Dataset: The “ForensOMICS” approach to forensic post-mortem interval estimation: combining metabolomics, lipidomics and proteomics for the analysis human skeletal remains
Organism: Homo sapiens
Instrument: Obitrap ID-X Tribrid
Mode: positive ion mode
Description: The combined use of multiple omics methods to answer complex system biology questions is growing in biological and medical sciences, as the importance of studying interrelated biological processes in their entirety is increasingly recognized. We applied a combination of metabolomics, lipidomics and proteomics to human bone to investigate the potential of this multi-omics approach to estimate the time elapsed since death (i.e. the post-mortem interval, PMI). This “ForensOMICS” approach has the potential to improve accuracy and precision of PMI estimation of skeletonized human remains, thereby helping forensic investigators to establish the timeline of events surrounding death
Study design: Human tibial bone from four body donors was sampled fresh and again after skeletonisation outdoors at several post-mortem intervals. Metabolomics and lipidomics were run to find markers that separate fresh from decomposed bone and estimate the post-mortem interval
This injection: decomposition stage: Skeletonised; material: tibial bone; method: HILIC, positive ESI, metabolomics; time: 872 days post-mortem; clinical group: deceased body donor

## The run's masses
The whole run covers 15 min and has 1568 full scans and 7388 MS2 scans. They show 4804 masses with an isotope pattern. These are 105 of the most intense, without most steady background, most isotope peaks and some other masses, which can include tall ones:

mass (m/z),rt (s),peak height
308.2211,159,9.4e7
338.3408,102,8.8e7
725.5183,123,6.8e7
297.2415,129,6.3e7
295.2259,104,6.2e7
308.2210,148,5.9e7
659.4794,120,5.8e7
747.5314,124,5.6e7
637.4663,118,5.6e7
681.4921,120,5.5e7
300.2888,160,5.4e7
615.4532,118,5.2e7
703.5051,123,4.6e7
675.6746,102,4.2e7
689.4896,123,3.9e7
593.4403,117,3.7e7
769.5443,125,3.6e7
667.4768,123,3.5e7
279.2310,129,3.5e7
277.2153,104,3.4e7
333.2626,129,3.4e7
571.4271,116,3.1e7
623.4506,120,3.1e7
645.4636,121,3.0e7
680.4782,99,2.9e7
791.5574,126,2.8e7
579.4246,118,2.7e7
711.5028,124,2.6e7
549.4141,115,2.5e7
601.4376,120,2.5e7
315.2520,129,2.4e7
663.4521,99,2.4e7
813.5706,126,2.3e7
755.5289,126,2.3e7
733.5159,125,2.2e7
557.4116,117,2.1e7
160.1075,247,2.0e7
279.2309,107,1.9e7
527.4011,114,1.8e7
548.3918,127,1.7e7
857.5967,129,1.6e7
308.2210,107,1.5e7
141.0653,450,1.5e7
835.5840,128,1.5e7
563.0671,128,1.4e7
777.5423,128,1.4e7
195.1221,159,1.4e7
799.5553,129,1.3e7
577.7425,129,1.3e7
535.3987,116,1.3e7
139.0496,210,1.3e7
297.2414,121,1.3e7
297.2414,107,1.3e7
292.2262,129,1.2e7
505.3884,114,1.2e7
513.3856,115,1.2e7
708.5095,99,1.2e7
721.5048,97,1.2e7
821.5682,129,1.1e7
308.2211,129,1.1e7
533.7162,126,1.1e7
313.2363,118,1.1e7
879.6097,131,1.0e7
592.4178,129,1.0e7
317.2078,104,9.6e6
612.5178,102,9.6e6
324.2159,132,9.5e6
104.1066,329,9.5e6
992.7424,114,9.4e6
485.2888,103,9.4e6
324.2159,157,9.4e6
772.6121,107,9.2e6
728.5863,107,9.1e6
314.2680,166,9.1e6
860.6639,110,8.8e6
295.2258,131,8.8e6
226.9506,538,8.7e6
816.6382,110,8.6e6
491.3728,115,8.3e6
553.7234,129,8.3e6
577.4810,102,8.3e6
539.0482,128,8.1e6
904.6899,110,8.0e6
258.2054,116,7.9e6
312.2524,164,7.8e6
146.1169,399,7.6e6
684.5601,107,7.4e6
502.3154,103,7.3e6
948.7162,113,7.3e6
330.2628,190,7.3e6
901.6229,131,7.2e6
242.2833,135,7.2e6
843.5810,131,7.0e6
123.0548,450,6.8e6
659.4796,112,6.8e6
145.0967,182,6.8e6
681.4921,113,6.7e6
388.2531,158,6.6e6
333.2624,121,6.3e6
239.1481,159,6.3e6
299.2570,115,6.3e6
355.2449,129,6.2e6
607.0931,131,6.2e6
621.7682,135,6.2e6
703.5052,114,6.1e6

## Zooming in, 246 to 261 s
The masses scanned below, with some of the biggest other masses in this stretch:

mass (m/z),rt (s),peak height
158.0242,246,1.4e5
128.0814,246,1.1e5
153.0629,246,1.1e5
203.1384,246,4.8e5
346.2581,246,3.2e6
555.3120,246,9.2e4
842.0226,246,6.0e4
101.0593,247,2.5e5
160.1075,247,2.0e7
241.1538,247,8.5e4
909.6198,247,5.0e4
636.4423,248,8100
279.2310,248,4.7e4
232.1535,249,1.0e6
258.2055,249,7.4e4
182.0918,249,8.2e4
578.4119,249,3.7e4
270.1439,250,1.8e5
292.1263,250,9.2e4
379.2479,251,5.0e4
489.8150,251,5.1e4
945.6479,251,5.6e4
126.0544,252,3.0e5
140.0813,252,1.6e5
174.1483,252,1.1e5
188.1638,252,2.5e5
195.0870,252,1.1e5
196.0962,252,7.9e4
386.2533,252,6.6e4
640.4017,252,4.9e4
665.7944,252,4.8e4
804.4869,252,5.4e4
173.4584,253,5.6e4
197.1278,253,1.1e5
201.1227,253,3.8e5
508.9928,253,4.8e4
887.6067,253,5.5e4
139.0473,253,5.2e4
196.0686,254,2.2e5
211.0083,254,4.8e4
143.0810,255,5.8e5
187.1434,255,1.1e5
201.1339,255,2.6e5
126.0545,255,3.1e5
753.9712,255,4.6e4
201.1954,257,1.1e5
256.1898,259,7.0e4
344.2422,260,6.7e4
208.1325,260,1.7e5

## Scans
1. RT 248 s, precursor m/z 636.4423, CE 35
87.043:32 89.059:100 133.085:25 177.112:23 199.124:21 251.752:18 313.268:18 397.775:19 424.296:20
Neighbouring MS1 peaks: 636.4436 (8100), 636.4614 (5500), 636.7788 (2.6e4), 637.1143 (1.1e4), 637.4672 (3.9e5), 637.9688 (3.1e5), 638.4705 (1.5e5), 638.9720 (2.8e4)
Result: No confident formula. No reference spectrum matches. The spectrum may be mixed.

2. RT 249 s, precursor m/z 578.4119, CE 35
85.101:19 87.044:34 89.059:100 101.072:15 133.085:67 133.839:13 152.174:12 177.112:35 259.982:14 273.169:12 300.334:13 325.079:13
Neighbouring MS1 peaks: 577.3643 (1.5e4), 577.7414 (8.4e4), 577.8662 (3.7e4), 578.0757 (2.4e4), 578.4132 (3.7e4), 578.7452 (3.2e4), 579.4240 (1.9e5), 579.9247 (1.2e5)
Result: No confident formula. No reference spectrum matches. The spectrum may be mixed.

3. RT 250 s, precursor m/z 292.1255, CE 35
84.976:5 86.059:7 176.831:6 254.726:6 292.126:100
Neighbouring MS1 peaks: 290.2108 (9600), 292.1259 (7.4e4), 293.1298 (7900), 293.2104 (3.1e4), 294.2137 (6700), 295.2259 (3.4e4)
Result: Ion formula probably C12H19N3NaO4+. This scan alone may not settle the call.

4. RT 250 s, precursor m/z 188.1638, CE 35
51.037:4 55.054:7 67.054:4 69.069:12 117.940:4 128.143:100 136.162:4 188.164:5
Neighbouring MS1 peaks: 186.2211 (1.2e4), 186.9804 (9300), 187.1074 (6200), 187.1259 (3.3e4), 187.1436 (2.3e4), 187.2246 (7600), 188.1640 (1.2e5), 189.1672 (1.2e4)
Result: Ion C10H22NO2+, likely [M+H]+ of C10H21NO2; structure open.
Assigned peaks: 188.164: C10H22NO2+ precursor; 128.143: C8H18N+; 69.069: C5H9+; 55.054: C4H7+

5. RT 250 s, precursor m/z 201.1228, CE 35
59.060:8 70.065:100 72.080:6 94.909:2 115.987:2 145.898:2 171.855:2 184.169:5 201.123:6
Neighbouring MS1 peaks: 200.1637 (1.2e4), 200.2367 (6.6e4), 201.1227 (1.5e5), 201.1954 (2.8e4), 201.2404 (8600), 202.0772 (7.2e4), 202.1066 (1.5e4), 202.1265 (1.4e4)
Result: Ion formula C9H17N2O3+; adduct and structure open. Likely class: Carboxylic acids and derivatives.
Assigned peaks: 201.123: C9H17N2O3+ precursor; 72.080: C4H10N+; 70.065: C4H8N+; 59.060: C2H7N2+

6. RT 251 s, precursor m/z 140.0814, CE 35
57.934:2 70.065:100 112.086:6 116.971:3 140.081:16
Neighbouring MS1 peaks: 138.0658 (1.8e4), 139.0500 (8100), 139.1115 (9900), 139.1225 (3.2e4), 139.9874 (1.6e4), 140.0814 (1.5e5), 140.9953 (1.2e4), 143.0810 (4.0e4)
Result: Ion C6H10N3O+, likely [M+H]+ of C6H9N3O; structure open.
Assigned peaks: 140.081: C6H10N3O+ precursor; 112.086: C5H10N3+; 70.065: C4H8N+

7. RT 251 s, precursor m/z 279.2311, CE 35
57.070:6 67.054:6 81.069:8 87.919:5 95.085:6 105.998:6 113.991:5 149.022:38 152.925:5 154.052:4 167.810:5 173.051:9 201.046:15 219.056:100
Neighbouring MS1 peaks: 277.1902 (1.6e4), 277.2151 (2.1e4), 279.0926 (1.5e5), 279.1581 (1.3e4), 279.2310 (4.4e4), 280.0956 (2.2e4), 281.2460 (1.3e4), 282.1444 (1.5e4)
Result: Ion formula C18H31O2+; adduct and structure open. This scan alone may not settle the call. The spectrum may be mixed.

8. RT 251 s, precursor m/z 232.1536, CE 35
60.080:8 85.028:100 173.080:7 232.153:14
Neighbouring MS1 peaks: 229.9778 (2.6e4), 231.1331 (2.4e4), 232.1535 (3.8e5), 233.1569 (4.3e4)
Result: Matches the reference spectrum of CAR 4:0: C11H22NO4, ion [M]+.
Assigned peaks: 232.153: C11H22NO4+ precursor; 173.080: C8H13O4+; 85.028: C4H5O2+; 60.080: C3H10N+

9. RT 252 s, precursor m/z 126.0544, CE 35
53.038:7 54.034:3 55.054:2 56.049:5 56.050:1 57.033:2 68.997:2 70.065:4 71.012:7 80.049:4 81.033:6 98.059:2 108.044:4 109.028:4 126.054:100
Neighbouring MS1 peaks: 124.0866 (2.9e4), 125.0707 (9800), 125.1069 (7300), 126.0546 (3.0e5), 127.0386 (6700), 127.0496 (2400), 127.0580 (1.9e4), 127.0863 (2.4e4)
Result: Ion C6H8NO2+, likely [M+H]+ of C6H7NO2; structure open.
Assigned peaks: 126.054: C6H8NO2+ precursor; 109.028: C6H5O2+; 108.044: C6H6NO+; 98.059: C5H8NO+; 81.033: C5H5O+; 80.049: C5H6N+; 71.012: C3H3O2+; 70.065: C4H8N+; 68.997: C3HO2+; 57.033: C3H5O+; 56.049: C3H6N+; 55.054: C4H7+; 54.034: C3H4N+; 53.038: C4H5+
Ranked candidates for C6H7NO2 [M+H]+: 6% 2-methyl-4H-1,4-oxazepin-5-one, CC1=CNC(=O)C=CO1; 4% Cc1occc(=O)c1N (in silico); 3% Cc1c(N)occc1=O (in silico); 87% something else

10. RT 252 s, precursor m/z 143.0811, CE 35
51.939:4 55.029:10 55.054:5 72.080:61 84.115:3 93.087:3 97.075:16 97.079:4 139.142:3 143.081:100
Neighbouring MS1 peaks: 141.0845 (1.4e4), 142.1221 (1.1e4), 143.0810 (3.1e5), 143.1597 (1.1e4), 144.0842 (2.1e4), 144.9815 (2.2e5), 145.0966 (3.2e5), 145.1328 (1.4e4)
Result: Ion C6H11N2O2+, likely [M+H]+ of C6H10N2O2; structure open. Likely class: Carboxylic acids and derivatives.
Assigned peaks: 143.081: C6H11N2O2+ precursor; 97.075: C5H9N2+; 72.080: C4H10N+; 55.054: C4H7+; 55.029: C2H3N2+
Ranked candidates for C6H10N2O2 [M+H]+: 19% 4,5,6,7-tetrahydro-1H-1,3-diazepine-2-carboxylic acid, O=C(O)C1=NCCCCN1; 4% N=C(C(=O)O)N1CCCC1 (in silico); 77% something else

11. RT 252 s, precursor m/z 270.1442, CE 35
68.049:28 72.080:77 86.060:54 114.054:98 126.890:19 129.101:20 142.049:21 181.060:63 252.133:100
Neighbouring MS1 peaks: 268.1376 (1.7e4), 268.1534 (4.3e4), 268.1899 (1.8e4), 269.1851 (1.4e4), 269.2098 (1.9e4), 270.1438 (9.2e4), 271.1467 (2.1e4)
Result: Ion C12H20N3O4+, likely [M+H]+ of C12H19N3O4; structure open.
Assigned peaks: 252.133: C12H18N3O3+; 181.060: C8H9N2O3+; 142.049: C6H8NO3+; 129.101: C6H13N2O+; 114.054: C5H8NO2+; 86.060: C4H8NO+; 72.080: C4H10N+; 68.049: C4H6N+

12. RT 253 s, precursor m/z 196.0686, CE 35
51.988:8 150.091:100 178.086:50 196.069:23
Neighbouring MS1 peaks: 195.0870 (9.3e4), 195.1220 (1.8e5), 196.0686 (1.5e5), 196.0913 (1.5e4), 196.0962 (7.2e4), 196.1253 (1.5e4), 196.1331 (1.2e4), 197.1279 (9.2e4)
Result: Ion formula probably C6H11N3NaO3+. This ion alone may not settle the call. Much of the strong signal is not assigned to this ion.

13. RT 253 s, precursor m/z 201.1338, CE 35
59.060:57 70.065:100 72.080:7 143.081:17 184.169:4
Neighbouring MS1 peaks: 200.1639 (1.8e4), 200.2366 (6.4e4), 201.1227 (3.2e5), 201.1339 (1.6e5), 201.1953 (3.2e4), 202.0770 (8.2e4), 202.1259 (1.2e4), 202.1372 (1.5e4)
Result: Ion C8H17N4O2+, likely [M+H]+ of C8H16N4O2; structure open. The spectrum may be mixed.
Assigned peaks: 143.081: C6H11N2O2+; 72.080: C4H10N+; 70.065: C4H8N+; 59.060: C2H7N2+

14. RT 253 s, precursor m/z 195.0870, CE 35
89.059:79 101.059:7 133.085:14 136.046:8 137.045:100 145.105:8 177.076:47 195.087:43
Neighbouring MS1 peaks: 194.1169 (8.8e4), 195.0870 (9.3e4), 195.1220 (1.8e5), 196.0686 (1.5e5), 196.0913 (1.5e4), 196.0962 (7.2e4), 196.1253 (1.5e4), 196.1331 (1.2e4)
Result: Ion C8H11N4O2+, likely [M+H]+ of C8H10N4O2; structure open.
Assigned peaks: 195.087: C8H11N4O2+ precursor; 177.076: C8H9N4O+; 137.045: C5H5N4O+; 101.059: C5H9O2+
Ranked candidates for C8H10N4O2 [M+H]+: 17% 9-(3-hydroxypropyl)-1H-purin-6-one, O=c1[nH]cnc2c1ncn2CCCO; 11% O=c1c2[nH]cnc2ncn1CCCO (in silico); 3% OCCCOc1ncnc2nc[nH]c12 (in silico); 69% something else

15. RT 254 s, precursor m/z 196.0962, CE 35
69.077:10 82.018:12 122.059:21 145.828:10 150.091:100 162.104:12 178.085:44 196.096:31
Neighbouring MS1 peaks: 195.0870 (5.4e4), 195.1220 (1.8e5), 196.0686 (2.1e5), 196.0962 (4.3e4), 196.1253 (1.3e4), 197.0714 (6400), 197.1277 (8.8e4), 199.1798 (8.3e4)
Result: [M+H]+ of C10H13NO3; a weak lead is 2-(4-hydroxyanilino)butanoic acid, CCC(Nc1ccc(O)cc1)C(=O)O or something close to it. The spectrum may be mixed.
Assigned peaks: 196.096: C10H14NO3+ precursor; 178.085: C10H12NO2+; 150.091: C9H12NO+; 122.059: C7H8NO+
Ranked candidates for C10H13NO3 [M+H]+: 31% 2-(4-hydroxyanilino)butanoic acid, CCC(Nc1ccc(O)cc1)C(=O)O; 69% something else

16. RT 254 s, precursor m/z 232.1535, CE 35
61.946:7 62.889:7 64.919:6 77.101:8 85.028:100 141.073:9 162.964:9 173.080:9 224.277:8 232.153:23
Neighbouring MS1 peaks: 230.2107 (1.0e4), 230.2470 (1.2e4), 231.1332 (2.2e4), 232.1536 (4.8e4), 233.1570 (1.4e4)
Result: Ion formula C11H22NO4+; adduct and structure open.
Assigned peaks: 232.153: C11H22NO4+ precursor; 173.080: C8H13O4+; 85.028: C4H5O2+

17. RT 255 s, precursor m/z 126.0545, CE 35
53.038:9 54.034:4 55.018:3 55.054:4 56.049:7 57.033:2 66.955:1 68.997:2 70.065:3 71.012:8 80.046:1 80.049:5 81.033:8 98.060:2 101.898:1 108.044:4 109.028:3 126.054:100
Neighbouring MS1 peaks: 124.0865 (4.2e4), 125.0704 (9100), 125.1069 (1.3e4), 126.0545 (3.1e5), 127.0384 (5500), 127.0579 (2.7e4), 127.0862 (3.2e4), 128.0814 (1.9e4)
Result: Ion C6H8NO2+, likely [M+H]+ of C6H7NO2; structure open.
Assigned peaks: 126.054: C6H8NO2+ precursor; 109.028: C6H5O2+; 108.044: C6H6NO+; 98.060: C5H8NO+; 81.033: C5H5O+; 80.049: C5H6N+; 71.012: C3H3O2+; 70.065: C4H8N+; 68.997: C3HO2+; 57.033: C3H5O+; 56.049: C3H6N+; 55.054: C4H7+; 55.018: C3H3O+; 54.034: C3H4N+; 53.038: C4H5+
Ranked candidates for C6H7NO2 [M+H]+: 6% 2-methyl-4H-1,4-oxazepin-5-one, CC1=CNC(=O)C=CO1; 4% Cc1occc(=O)c1N (in silico); 3% Cc1c(N)occc1=O (in silico); 87% something else

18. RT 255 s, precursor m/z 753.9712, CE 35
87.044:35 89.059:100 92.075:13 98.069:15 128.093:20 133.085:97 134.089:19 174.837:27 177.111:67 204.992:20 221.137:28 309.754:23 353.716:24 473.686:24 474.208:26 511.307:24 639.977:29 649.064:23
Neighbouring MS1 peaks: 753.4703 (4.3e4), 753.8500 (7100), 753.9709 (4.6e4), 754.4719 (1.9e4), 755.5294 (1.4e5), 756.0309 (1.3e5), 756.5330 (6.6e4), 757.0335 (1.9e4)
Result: No confident formula. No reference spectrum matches. The spectrum may be mixed.

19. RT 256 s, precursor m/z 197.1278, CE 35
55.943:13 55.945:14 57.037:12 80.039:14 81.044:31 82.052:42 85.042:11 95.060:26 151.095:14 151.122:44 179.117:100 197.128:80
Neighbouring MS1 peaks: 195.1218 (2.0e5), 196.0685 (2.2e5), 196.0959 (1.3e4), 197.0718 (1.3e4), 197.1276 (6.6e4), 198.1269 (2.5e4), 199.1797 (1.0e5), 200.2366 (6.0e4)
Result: Ion C10H17N2O2+, likely [M+H]+ of C10H16N2O2; structure open.
Assigned peaks: 197.128: C10H17N2O2+ precursor; 179.117: C10H15N2O+; 151.122: C9H15N2+; 95.060: C5H7N2+; 81.044: C4H5N2+
Ranked candidates for C10H16N2O2 [M+H]+: 48% 7-(1H-imidazol-5-yl)heptanoic acid, O=C(O)CCCCCCc1cnc[nH]1; 5% 7-(1H-imidazol-2-yl)heptanoic acid, O=C(O)CCCCCCc1ncc[nH]1; 47% something else

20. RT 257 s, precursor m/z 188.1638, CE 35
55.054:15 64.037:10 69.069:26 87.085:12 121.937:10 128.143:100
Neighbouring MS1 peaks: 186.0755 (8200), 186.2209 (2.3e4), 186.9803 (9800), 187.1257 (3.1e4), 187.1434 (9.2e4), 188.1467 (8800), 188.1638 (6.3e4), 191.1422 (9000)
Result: Ion C10H22NO2+, likely [M+H]+ of C10H21NO2; structure open.
Assigned peaks: 128.143: C8H18N+; 69.069: C5H9+; 55.054: C4H7+

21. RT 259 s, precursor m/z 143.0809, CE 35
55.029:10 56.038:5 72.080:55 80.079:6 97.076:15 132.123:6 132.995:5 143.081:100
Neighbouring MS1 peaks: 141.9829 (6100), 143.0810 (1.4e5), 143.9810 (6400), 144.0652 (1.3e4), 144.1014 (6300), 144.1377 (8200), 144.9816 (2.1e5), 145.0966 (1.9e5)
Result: Ion C6H11N2O2+, likely [M+H]+ of C6H10N2O2; structure open.
Assigned peaks: 143.081: C6H11N2O2+ precursor; 97.076: C5H9N2+; 72.080: C4H10N+; 55.029: C2H3N2+
Ranked candidates for C6H10N2O2 [M+H]+: 18% 4,5,6,7-tetrahydro-1H-1,3-diazepine-2-carboxylic acid, O=C(O)C1=NCCCCN1; 4% N=C(C(=O)O)N1CCCC1 (in silico); 78% something else

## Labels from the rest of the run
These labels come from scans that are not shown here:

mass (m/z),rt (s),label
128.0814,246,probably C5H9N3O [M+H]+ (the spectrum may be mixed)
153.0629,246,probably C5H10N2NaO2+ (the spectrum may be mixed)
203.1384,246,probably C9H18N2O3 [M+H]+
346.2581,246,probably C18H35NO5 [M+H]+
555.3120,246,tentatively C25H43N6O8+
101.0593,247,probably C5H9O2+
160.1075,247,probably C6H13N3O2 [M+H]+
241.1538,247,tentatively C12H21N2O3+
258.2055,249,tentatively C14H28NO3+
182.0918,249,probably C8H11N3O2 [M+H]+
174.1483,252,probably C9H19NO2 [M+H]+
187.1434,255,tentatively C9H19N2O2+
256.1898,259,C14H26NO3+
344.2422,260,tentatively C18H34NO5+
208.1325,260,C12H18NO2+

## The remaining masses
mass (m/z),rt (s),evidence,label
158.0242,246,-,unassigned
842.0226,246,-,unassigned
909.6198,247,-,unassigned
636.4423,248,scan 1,unassigned
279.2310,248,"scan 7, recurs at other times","probably C18H31O2+ (the spectrum may be mixed) (perhaps background, or a peak's tail)"
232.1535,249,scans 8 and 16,"putatively CAR 4:0, C11H22NO4 [M]+"
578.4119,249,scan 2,unassigned
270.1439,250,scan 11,probably C12H19N3O4 [M+H]+
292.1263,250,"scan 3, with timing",probably [M+Na]+ of the molecule that gives 270.1439 (C12H19N3O4)
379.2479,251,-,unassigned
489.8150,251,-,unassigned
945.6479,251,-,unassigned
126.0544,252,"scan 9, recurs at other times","probably C6H7NO2 [M+H]+ (perhaps background, or a peak's tail)"
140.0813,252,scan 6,probably C6H9N3O [M+H]+
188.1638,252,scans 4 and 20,probably C10H21NO2 [M+H]+
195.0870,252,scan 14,probably C8H10N4O2 [M+H]+
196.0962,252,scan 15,"tentatively 2-(4-hydroxyanilino)butanoic acid or an isomer, C10H13NO3 [M+H]+ (the spectrum may be mixed)"
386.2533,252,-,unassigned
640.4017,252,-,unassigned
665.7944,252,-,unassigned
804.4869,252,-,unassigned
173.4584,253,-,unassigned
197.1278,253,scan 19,probably C10H16N2O2 [M+H]+
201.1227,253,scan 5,C9H17N2O3+
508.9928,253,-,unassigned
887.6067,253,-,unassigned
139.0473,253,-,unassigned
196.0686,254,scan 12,tentatively C6H11N3NaO3+ (the spectrum may be mixed)
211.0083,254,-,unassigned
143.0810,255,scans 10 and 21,probably C6H10N2O2 [M+H]+
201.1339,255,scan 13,probably C8H16N4O2 [M+H]+ (the spectrum may be mixed)
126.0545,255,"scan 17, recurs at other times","probably C6H7NO2 [M+H]+ (perhaps background, or a peak's tail)"
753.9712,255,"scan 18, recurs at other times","unassigned (perhaps background, or a peak's tail)"
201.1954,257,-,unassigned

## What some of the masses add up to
- At 250 s, 2 masses probably come from one molecule, C12H19N3O4: 270.1439 [M+H]+ and 292.1263 [M+Na]+.